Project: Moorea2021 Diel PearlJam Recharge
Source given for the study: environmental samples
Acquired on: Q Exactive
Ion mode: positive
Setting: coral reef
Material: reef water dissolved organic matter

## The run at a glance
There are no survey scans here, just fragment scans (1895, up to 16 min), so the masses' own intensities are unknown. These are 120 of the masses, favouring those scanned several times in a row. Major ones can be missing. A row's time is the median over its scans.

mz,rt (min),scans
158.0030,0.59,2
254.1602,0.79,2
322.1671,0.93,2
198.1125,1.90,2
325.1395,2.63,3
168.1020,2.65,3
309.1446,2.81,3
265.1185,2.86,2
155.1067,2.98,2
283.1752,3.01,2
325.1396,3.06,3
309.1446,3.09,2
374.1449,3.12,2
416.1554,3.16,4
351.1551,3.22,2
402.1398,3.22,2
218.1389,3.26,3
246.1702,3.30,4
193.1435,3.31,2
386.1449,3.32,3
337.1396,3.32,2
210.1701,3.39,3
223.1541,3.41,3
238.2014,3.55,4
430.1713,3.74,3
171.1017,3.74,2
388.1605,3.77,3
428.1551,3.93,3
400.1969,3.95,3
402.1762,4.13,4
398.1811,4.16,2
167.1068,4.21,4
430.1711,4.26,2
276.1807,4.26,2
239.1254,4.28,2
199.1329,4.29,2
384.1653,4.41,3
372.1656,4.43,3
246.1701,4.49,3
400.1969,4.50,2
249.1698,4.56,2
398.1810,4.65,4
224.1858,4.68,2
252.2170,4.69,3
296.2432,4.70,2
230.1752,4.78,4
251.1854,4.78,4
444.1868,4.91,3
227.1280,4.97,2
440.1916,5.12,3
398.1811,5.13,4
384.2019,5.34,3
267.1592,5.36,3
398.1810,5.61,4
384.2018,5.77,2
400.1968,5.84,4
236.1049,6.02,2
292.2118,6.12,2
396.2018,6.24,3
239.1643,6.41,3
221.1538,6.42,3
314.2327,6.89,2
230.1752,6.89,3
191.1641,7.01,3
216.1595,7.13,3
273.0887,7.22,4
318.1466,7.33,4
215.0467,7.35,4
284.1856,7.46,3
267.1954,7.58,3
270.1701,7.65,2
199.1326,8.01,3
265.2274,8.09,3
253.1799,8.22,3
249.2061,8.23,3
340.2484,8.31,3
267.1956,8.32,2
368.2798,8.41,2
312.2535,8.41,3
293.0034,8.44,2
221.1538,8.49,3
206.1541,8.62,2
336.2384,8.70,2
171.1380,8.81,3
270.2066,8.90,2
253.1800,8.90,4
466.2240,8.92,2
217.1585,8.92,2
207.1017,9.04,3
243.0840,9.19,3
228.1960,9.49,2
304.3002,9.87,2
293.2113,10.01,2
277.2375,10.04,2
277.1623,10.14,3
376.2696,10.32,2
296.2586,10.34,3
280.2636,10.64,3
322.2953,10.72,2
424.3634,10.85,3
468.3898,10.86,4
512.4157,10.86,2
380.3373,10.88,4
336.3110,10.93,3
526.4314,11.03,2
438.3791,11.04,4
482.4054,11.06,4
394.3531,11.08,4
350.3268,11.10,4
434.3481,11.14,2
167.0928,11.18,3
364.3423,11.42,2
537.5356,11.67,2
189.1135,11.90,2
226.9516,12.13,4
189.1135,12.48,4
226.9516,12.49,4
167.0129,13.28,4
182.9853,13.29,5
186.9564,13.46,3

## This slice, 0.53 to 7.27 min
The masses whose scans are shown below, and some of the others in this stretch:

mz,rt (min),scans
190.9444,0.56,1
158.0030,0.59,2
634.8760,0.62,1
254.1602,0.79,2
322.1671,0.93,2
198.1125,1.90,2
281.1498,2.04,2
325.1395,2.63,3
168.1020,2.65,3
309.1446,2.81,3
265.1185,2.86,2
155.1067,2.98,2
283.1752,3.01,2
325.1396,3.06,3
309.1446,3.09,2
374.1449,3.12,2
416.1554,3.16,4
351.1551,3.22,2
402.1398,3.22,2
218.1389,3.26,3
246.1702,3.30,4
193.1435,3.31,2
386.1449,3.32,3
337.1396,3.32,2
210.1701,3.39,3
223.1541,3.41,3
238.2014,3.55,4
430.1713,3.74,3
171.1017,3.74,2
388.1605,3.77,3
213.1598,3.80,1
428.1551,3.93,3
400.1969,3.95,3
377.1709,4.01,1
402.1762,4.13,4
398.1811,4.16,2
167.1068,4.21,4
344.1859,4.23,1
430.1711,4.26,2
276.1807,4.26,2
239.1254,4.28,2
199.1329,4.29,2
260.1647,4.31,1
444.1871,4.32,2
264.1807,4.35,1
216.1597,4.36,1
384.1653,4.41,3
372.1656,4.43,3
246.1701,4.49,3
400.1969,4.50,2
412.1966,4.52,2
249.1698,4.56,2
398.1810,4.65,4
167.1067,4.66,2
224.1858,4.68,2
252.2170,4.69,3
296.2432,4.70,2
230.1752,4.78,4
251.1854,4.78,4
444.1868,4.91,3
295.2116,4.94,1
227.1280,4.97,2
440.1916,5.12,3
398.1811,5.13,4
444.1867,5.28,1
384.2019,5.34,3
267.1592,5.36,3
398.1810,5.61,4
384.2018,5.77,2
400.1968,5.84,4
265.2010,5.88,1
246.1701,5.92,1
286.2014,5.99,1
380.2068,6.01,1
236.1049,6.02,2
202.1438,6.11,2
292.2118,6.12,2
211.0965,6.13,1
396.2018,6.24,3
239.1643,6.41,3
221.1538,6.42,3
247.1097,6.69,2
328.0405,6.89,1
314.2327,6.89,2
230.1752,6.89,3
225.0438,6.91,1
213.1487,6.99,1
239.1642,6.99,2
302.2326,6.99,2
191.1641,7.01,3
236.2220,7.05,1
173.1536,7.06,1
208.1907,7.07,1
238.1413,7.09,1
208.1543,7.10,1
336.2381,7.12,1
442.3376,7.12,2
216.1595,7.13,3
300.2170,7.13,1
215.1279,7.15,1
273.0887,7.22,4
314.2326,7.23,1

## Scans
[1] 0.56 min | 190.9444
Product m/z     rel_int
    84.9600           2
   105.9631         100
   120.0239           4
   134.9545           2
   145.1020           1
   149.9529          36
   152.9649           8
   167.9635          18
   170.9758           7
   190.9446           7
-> Likely inorganic or metal-containing ion.

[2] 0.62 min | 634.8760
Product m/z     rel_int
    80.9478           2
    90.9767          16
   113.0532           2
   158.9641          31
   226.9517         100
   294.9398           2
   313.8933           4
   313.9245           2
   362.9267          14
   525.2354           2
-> Likely salt cluster ion.

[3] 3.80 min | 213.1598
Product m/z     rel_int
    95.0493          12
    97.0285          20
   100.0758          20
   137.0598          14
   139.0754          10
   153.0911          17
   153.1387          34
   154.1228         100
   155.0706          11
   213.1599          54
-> C11H21N2O2+; most likely C11H20N2O2 as [M+H]+. No structure assigned.
Fragment ions: 95.0493 C6H7O+ (loss of C5H14N2O); 97.0285 C5H5O2+ (loss of C6H16N2); 100.0758 C5H10NO+ (loss of C6H11NO); 139.0754 C8H11O2+ (loss of C3H10N2); 153.0911 C9H13O2+ (loss of C2H8N2); 153.1387 C9H17N2+ (loss of C2H4O2); 154.1228 C9H16NO+ (loss of C2H5NO); 213.1599 C11H21N2O2+ precursor
Possible structures for C11H20N2O2 [M+H]+ (probability): N-[3-(2-oxoazepan-1-yl)propyl]acetamide, CC(=O)NCCCN1CCCCCC1=O (0.22); something else (0.78)

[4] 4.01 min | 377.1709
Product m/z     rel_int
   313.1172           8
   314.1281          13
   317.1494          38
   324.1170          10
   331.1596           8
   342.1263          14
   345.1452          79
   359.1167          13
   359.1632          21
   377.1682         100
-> Neutral losses: CH4O to 345.1452, C2H4O2 to 317.1494. Ranked ion formulas (unconfirmed): C19H25N2O6+ 0.56. If right, neutral C19H24N2O6, [M+H]+. Assuming C19H25N2O6+: assigned product ions: 345.1452 C18H21N2O5+, 317.1494 C17H21N2O4+. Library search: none.

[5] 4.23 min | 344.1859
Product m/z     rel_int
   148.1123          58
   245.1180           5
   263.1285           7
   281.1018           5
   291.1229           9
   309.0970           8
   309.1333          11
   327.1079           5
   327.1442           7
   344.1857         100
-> Best ion formula, uncertain: C20H26NO4+.
Fragment ions: 148.1123 C10H14N+ (loss of C10H12O4); 245.1180 C15H17O3+ (loss of C5H9NO); 263.1285 C15H19O4+ (loss of C5H7N); 344.1857 C20H26NO4+ precursor

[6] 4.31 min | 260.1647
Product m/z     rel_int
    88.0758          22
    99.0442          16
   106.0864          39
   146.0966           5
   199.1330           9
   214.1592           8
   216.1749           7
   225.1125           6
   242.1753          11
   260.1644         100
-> Best ion formula, uncertain: C16H22NO2+.
Fragment ions: 88.0758 C4H10NO+ (loss of C12H12O); 99.0442 C5H7O2+ (loss of C11H15N); 106.0864 C4H12NO2+ (loss of C12H10); 146.0966 C10H12N+ (loss of C6H10O2); 214.1592 C15H20N+ (loss of CH2O2); 216.1749 C15H22N+ (loss of CO2); 260.1644 C16H22NO2+ precursor

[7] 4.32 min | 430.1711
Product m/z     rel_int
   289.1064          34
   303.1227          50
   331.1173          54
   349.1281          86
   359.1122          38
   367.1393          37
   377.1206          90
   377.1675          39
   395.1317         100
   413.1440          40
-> Composition C19H28NO10+; not identified further.
Fragment ions: 289.1064 C16H17O5+; 303.1227 C17H19O5+; 331.1173 C18H19O6+; 349.1281 C18H21O7+; 359.1122 C19H19O7+; 367.1393 C18H23O8+ (loss of CH5NO2); 377.1675 C16H27NO9+•; 413.1440 C19H25O10+ (loss of NH3)

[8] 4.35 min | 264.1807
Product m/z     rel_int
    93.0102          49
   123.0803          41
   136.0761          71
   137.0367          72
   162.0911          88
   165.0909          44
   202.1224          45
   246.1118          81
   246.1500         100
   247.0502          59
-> Composition C12H26NO5+; not identified further. A better scan would help confirm this.

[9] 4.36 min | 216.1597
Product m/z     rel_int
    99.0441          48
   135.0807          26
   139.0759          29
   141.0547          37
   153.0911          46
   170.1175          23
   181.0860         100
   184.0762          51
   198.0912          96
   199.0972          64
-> Neutral losses: C2H6O to 170.1175. Small ions: 170.1175 C9H16NO2+, 99.0441 C5H7O2+. No confident formula. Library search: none.

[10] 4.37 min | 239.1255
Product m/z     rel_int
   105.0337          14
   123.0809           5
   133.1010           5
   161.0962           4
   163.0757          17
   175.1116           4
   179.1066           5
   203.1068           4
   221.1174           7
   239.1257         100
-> C11H20NaO4+; most likely C11H20O4 as [M+Na]+. No structure assigned. Another ion of the same compound would help confirm this.
Fragment ions: 105.0337 C7H5O+; 123.0809 C8H11O+; 133.1010 C10H13+; 161.0962 C11H13O+; 179.1066 C11H15O2+; 239.1257 C11H20NaO4+ precursor

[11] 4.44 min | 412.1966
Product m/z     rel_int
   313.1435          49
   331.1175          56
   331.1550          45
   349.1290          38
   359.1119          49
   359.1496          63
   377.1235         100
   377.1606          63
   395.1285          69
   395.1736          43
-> C20H30NO8+; most likely C20H26O8 as [M+NH4]+. No structure assigned.
Fragment ions: 313.1435 C19H21O4+; 331.1175 C18H19O6+; 331.1550 C19H23O5+; 349.1290 C18H21O7+; 359.1496 C20H23O6+ (loss of 2 H2O + NH3); 377.1606 C20H25O7+ (loss of H2O + NH3)

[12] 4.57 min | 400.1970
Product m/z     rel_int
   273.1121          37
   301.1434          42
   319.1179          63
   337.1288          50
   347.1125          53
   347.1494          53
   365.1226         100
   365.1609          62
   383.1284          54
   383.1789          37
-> C19H30NO8+; most likely C19H26O8 as [M+NH4]+. No structure assigned.
Fragment ions: 273.1121 C16H17O4+; 301.1434 C18H21O4+; 319.1179 C17H19O6+; 337.1288 C17H21O7+; 347.1494 C19H23O6+ (loss of 2 H2O + NH3); 365.1609 C19H25O7+ (loss of H2O + NH3)

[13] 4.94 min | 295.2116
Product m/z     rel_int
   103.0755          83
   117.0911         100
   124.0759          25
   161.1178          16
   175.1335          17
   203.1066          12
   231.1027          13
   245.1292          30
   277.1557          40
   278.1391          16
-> C14H31O6+; most likely C14H30O6 as [M+H]+. No structure assigned.
Fragment ions: 103.0755 C5H11O2+ (loss of C9H20O4); 117.0911 C6H13O2+ (loss of C8H18O4); 161.1178 C8H17O3+ (loss of C6H14O3); 175.1335 C9H19O3+ (loss of C5H12O3)

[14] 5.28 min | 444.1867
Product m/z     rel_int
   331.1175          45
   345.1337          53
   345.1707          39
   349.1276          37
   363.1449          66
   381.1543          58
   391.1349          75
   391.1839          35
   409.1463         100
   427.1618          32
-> Composition C20H30NO10+; not identified further.
Fragment ions: 331.1175 C18H19O6+; 345.1337 C19H21O6+; 349.1276 C18H21O7+; 363.1449 C19H23O7+; 381.1543 C19H25O8+ (loss of CH5NO2); 391.1839 C17H29NO9+•; 427.1618 C20H27O10+ (loss of NH3)

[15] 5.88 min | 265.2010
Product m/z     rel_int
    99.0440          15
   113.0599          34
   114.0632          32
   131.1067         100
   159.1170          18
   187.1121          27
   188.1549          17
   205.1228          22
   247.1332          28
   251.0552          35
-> Small ions: 131.1067 C7H15O2+. No confident formula. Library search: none.

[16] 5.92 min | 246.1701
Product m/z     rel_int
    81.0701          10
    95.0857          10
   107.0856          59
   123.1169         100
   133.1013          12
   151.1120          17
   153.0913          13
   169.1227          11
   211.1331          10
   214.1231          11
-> C12H24NO4+; most likely C12H20O4 as [M+NH4]+. No structure assigned.
Fragment ions: 81.0701 C6H9+ (loss of C6H15NO4); 95.0857 C7H11+ (loss of C5H13NO4); 107.0856 C8H11+; 123.1169 C9H15+ (loss of C3H9NO4); 133.1013 C10H13+; 151.1120 C10H15O+; 153.0913 C9H13O2+; 169.1227 C10H17O2+ (loss of C2H7NO2); 211.1331 C12H19O3+ (loss of H2O + NH3)

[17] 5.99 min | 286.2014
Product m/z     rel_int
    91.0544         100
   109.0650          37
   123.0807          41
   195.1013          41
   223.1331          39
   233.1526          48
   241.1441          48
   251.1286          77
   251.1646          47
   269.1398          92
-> C15H28NO4+; most likely C15H24O4 as [M+NH4]+. No structure assigned.
Fragment ions: 91.0544 C7H7+; 109.0650 C7H9O+ (loss of C8H19NO3); 123.0807 C8H11O+ (loss of C7H17NO3); 223.1331 C13H19O3+; 241.1441 C13H21O4+ (loss of C2H7N); 251.1646 C15H23O3+ (loss of H2O + NH3)

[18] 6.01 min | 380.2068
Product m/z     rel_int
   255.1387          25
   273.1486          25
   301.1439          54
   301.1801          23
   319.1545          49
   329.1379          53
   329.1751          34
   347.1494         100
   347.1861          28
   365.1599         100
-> C20H30NO6+; most likely C20H26O6 as [M+NH4]+. No structure assigned.

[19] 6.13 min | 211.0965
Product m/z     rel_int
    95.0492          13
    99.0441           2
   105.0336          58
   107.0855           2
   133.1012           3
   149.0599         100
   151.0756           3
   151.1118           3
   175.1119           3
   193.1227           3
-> Tentatively 2-(2-Hydroxyethoxy)ethyl benzoate, O=C(OCCOCCO)c1ccccc1 (C11H14O4, [M+H]+). Class: Benzene and substituted derivatives.
Fragment ions: 95.0492 C6H7O+ (loss of C5H8O3); 105.0336 C7H5O+ (loss of C4H10O3); 149.0599 C9H9O2+ (loss of C2H6O2)
Possible structures for C11H14O4 [M+H]+ (probability): 2-(2-Hydroxyethoxy)ethyl benzoate, O=C(OCCOCCO)c1ccccc1 (0.56); something else (0.44)

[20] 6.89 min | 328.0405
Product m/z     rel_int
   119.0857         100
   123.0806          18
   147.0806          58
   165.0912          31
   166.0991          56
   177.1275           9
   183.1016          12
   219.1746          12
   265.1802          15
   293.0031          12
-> Neutral losses: H2O + NH3 to 293.0031. Small ions: 123.0806 C8H11O+, 119.0857 C9H11+. Ranked ion formulas (unconfirmed): C14H15ClNO4S+ 0.44. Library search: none.

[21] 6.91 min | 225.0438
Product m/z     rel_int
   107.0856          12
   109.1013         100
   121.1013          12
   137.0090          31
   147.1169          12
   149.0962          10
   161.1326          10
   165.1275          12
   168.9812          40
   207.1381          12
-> Neutral losses: C4H8 to 168.9812. No confident formula. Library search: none.

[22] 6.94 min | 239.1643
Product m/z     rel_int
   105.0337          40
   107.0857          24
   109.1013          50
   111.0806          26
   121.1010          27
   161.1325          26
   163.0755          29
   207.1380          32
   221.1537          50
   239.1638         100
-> Composition C14H23O3+; not identified further. A better scan would help confirm this.
Fragment ions: 105.0337 C7H5O+; 107.0857 C8H11+ (loss of C6H12O3); 109.1013 C8H13+ (loss of C6H10O3); 111.0806 C7H11O+ (loss of C7H12O2); 121.1010 C9H13+ (loss of C5H10O3); 161.1325 C12H17+ (loss of C2H6O3); 207.1380 C13H19O2+ (loss of CH4O); 221.1537 C14H21O2+ (loss of H2O); 239.1638 C14H23O3+ precursor

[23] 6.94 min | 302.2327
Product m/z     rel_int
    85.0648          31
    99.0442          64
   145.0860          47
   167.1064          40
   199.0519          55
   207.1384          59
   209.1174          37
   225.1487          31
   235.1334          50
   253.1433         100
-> Best ion formula, uncertain: C16H32NO4+. A better scan would help confirm this.
Fragment ions: 85.0648 C5H9O+; 99.0442 C5H7O2+; 145.0860 C7H13O3+ (loss of C9H19NO); 207.1384 C13H19O2+; 225.1487 C13H21O3+

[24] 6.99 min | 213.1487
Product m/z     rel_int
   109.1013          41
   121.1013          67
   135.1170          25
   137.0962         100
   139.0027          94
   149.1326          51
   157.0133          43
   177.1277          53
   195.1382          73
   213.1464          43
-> C12H21O3+; most likely C12H20O3 as [M+H]+. No structure assigned.
Fragment ions: 109.1013 C8H13+ (loss of C4H8O3); 121.1013 C9H13+ (loss of C3H8O3); 135.1170 C10H15+ (loss of C2H6O3); 137.0962 C9H13O+ (loss of C3H8O2); 149.1326 C11H17+ (loss of CH2O2 + H2O); 177.1277 C12H17O+ (loss of 2 H2O); 195.1382 C12H19O2+ (loss of H2O); 213.1464 C12H21O3+ precursor

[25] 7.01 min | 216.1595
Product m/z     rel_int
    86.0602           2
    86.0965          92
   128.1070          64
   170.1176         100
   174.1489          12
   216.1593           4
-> Ethyl 3-(N-butylacetamido)propionate, CCCCN(CCC(=O)OCC)C(C)=O; C11H21NO3, [M+H]+. No standard was run. Class: Carboxylic acids and derivatives.
Fragment ions: 86.0965 C5H12N+ (loss of C6H10O3); 128.1070 C7H14NO+ (loss of C4H8O2); 170.1176 C9H16NO2+ (loss of C2H6O); 174.1489 C9H20NO2+ (loss of C2H2O); 216.1593 C11H22NO3+ precursor
Possible structures for C11H21NO3 [M+H]+ (probability): Ethyl 3-(N-butylacetamido)propionate, CCCCN(CCC(=O)OCC)C(C)=O (0.96); something else (0.04)

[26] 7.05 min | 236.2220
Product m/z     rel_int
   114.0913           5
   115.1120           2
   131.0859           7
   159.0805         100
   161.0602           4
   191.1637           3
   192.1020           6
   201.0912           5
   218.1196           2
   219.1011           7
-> No confident formula. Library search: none.

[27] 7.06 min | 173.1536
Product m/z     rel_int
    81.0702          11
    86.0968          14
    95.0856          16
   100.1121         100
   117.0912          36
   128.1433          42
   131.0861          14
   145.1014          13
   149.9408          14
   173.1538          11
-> Neutral losses: C4H8 to 117.0912. Small ions: 128.1433 C8H18N+, 117.0912 C6H13O2+, 100.1121 C6H14N+. No confident formula. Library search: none.

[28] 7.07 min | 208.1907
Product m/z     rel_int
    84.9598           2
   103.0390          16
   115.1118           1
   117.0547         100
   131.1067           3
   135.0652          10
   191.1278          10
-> Best ion formula, uncertain: C10H26NO3+. A better scan would help confirm this. Some main peaks are unassigned, so the spectrum may be mixed.

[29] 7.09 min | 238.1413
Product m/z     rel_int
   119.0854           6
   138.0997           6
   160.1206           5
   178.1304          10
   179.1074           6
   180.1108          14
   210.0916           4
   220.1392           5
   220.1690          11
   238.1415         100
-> Elutes with scan 25, and the two masses fit one molecule, C11H21NO3, as [M+H]+ there and [M+Na]+ here. That would make the ion C11H21NNaO3+.

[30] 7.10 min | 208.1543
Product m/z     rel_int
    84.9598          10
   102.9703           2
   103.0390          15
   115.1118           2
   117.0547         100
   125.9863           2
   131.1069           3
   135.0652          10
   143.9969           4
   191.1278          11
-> C9H22NO4+; most likely C9H18O4 as [M+NH4]+. No structure assigned. Some main peaks are unassigned, so the spectrum may be mixed.

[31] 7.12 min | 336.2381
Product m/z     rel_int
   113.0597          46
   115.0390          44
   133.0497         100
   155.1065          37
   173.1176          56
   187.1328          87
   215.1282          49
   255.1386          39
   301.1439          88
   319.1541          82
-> C16H34NO6+; most likely C16H30O6 as [M+NH4]+. No structure assigned. A better scan would help confirm this.
Fragment ions: 113.0597 C6H9O2+; 115.0390 C5H7O3+; 133.0497 C5H9O4+; 155.1065 C9H15O2+; 173.1176 C9H17O3+ (loss of C7H17NO3); 187.1328 C10H19O3+ (loss of C6H15NO3)

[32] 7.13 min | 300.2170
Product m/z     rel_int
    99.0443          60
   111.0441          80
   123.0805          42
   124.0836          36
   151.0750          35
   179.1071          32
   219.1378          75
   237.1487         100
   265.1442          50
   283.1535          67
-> C16H30NO4+; most likely C16H26O4 as [M+NH4]+. No structure assigned.
Fragment ions: 99.0443 C5H7O2+; 111.0441 C6H7O2+ (loss of C10H23NO2); 123.0805 C8H11O+ (loss of C8H19NO3); 151.0750 C9H11O2+; 219.1378 C14H19O2+; 237.1487 C14H21O3+

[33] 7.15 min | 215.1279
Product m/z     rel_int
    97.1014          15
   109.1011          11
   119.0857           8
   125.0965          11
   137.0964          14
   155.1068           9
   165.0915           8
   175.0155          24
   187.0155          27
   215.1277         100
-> C11H19O4+; most likely C11H18O4 as [M+H]+. No structure assigned.
Fragment ions: 97.1014 C7H13+ (loss of C4H6O4); 109.1011 C8H13+ (loss of C3H6O4); 119.0857 C9H11+; 125.0965 C8H13O+ (loss of C3H6O3); 137.0964 C9H13O+ (loss of C2H6O3); 155.1068 C9H15O2+ (loss of C2H4O2); 165.0915 C10H13O2+; 215.1277 C11H19O4+ precursor

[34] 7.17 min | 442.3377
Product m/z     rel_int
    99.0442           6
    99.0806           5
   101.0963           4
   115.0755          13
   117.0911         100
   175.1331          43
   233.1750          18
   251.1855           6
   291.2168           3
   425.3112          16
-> Likely PPG (7), CC(O)COC(C)COC(C)COC(C)COC(C)COC(C)COC(C)CO (C21H44O8, [M+NH4]+). Class: Organooxygen compounds.
Fragment ions: 99.0442 C5H7O2+; 99.0806 C6H11O+; 115.0755 C6H11O2+; 117.0911 C6H13O2+; 175.1331 C9H19O3+; 233.1750 C12H25O4+; 251.1855 C12H27O5+ (loss of C9H21NO3); 425.3112 C21H45O8+ (loss of NH3)
Possible structures for C21H44O8 [M+NH4]+ (probability): PPG (7), CC(O)COC(C)COC(C)COC(C)COC(C)COC(C)COC(C)CO (0.76); CC(O)COCC(C)OCC(C)OCC(C)OCC(C)OCC(C)OCC(C)O (0.04); something else (0.20)

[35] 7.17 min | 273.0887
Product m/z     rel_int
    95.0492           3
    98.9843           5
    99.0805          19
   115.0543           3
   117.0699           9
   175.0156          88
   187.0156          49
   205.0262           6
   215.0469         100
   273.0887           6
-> Best ion formula, uncertain: C12H18O5P+.
Fragment ions: 98.9843 H4O4P+ (loss of C12H14O); 99.0805 C6H11O+ (loss of C6H7O4P); 117.0699 C9H9+ (loss of C3H9O5P); 175.0156 C6H8O4P+ (loss of C6H10O); 187.0156 C7H8O4P+ (loss of C5H10O); 205.0262 C7H10O5P+ (loss of C5H8); 215.0469 C9H12O4P+ (loss of C3H6O); 273.0887 C12H18O5P+ precursor

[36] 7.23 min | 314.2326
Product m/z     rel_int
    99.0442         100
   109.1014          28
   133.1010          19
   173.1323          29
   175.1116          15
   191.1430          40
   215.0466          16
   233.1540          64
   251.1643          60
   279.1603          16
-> C17H32NO4+; most likely C17H28O4 as [M+NH4]+. No structure assigned.
Fragment ions: 99.0442 C5H7O2+; 109.1014 C8H13+; 133.1010 C10H13+; 233.1540 C15H21O2+; 251.1643 C15H23O3+

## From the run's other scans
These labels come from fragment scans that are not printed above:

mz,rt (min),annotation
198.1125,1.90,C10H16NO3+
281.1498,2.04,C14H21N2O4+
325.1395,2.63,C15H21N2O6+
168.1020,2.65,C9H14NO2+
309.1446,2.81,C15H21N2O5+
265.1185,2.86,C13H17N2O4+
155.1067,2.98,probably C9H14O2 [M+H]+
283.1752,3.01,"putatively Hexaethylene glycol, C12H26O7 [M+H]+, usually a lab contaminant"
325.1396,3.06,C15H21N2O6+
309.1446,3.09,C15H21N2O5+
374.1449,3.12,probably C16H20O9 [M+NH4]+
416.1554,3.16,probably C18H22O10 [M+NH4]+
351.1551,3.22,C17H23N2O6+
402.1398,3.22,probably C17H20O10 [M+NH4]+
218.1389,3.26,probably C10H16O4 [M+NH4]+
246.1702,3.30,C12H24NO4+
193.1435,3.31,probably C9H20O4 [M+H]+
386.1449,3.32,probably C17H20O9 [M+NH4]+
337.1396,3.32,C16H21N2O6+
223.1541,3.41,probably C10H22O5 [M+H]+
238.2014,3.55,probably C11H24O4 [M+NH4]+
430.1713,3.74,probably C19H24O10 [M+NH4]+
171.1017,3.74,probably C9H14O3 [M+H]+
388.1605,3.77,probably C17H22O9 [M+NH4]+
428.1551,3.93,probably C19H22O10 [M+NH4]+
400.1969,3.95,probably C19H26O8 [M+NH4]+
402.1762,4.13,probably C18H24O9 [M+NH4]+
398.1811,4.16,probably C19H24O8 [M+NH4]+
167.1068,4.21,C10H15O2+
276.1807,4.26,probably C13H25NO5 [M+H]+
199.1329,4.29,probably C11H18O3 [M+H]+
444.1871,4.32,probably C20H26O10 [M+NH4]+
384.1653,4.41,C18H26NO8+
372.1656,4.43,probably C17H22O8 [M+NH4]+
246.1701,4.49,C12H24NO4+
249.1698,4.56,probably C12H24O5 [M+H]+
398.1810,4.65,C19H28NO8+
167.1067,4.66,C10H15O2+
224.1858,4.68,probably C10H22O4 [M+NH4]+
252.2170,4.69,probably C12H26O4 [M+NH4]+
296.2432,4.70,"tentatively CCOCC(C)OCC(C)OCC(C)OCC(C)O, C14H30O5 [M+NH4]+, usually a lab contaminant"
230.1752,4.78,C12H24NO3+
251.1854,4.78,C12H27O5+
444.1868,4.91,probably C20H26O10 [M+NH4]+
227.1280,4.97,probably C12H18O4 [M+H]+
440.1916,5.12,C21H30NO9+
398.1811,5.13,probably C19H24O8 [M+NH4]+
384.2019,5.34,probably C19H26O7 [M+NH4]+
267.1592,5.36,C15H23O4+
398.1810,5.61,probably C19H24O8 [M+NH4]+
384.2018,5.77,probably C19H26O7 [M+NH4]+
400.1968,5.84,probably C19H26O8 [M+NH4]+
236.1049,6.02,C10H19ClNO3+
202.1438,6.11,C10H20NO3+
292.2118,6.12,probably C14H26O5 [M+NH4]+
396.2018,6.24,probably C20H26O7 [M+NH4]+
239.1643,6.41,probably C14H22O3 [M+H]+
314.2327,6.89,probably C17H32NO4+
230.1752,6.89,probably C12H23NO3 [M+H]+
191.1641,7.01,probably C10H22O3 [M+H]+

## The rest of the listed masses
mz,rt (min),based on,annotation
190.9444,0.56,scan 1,probably an inorganic or metal-containing ion
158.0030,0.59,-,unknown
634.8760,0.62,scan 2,probably a salt cluster ion
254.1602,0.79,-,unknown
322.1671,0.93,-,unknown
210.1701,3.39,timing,probably [M+NH4]+ of the molecule that gives 193.1435 (C9H20O4)
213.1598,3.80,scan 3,probably C11H20N2O2 [M+H]+
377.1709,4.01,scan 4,unknown
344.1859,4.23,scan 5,tentatively C20H26NO4+
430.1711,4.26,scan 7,C19H28NO10+
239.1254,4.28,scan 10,probably C11H20O4 [M+Na]+
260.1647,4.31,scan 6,tentatively C16H22NO2+
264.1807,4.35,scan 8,probably C12H26NO5+
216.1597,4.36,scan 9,unknown
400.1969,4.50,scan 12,probably C19H26O8 [M+NH4]+
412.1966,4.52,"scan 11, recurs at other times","probably C20H26O8 [M+NH4]+ (perhaps background, or a peak's tail)"
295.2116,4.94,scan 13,probably C14H30O6 [M+H]+
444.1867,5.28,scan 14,C20H30NO10+
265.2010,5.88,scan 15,unknown
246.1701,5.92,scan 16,probably C12H20O4 [M+NH4]+
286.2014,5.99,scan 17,probably C15H24O4 [M+NH4]+
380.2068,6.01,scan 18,probably C20H26O6 [M+NH4]+
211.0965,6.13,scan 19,"tentatively 2-(2-Hydroxyethoxy)ethyl benzoate, C11H14O4 [M+H]+, usually a lab contaminant"
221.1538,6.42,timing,probably [M+H-H2O]+ of the molecule that gives 239.1643 (C14H22O3)
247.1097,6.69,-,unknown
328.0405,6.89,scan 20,unknown
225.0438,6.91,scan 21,unknown
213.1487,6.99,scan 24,probably C12H20O3 [M+H]+
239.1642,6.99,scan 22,probably C14H23O3+
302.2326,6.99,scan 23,tentatively C16H32NO4+
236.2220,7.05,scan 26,unknown
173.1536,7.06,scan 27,unknown
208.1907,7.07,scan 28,tentatively C10H26NO3+ (the spectrum may be mixed)
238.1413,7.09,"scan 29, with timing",probably [M+Na]+ of the molecule that gives 216.1595 (Ethyl 3-(N-butylacetamido)propionate)
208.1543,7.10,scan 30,probably C9H18O4 [M+NH4]+ (the spectrum may be mixed)
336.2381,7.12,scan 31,probably C16H30O6 [M+NH4]+
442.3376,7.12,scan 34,"likely PPG (7), C21H44O8 [M+NH4]+, usually a lab contaminant"
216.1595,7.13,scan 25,"Ethyl 3-(N-butylacetamido)propionate, C11H21NO3 [M+H]+"
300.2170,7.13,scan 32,probably C16H26O4 [M+NH4]+
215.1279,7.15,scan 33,probably C11H18O4 [M+H]+
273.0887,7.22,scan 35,tentatively C12H18O5P+
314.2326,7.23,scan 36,probably C17H28O4 [M+NH4]+

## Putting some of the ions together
- At 3.31 min, 2 masses probably come from one molecule, C9H20O4: 193.1435 [M+H]+ and 210.1701 [M+NH4]+.
- At 6.41 min, 2 masses probably come from one molecule, C14H22O3: 239.1643 [M+H]+ and 221.1538 [M+H-H2O]+.
- At 7.13 min, 2 masses probably come from one molecule, Ethyl 3-(N-butylacetamido)propionate (C11H21NO3): 216.1595 [M+H]+ and 238.1413 [M+Na]+.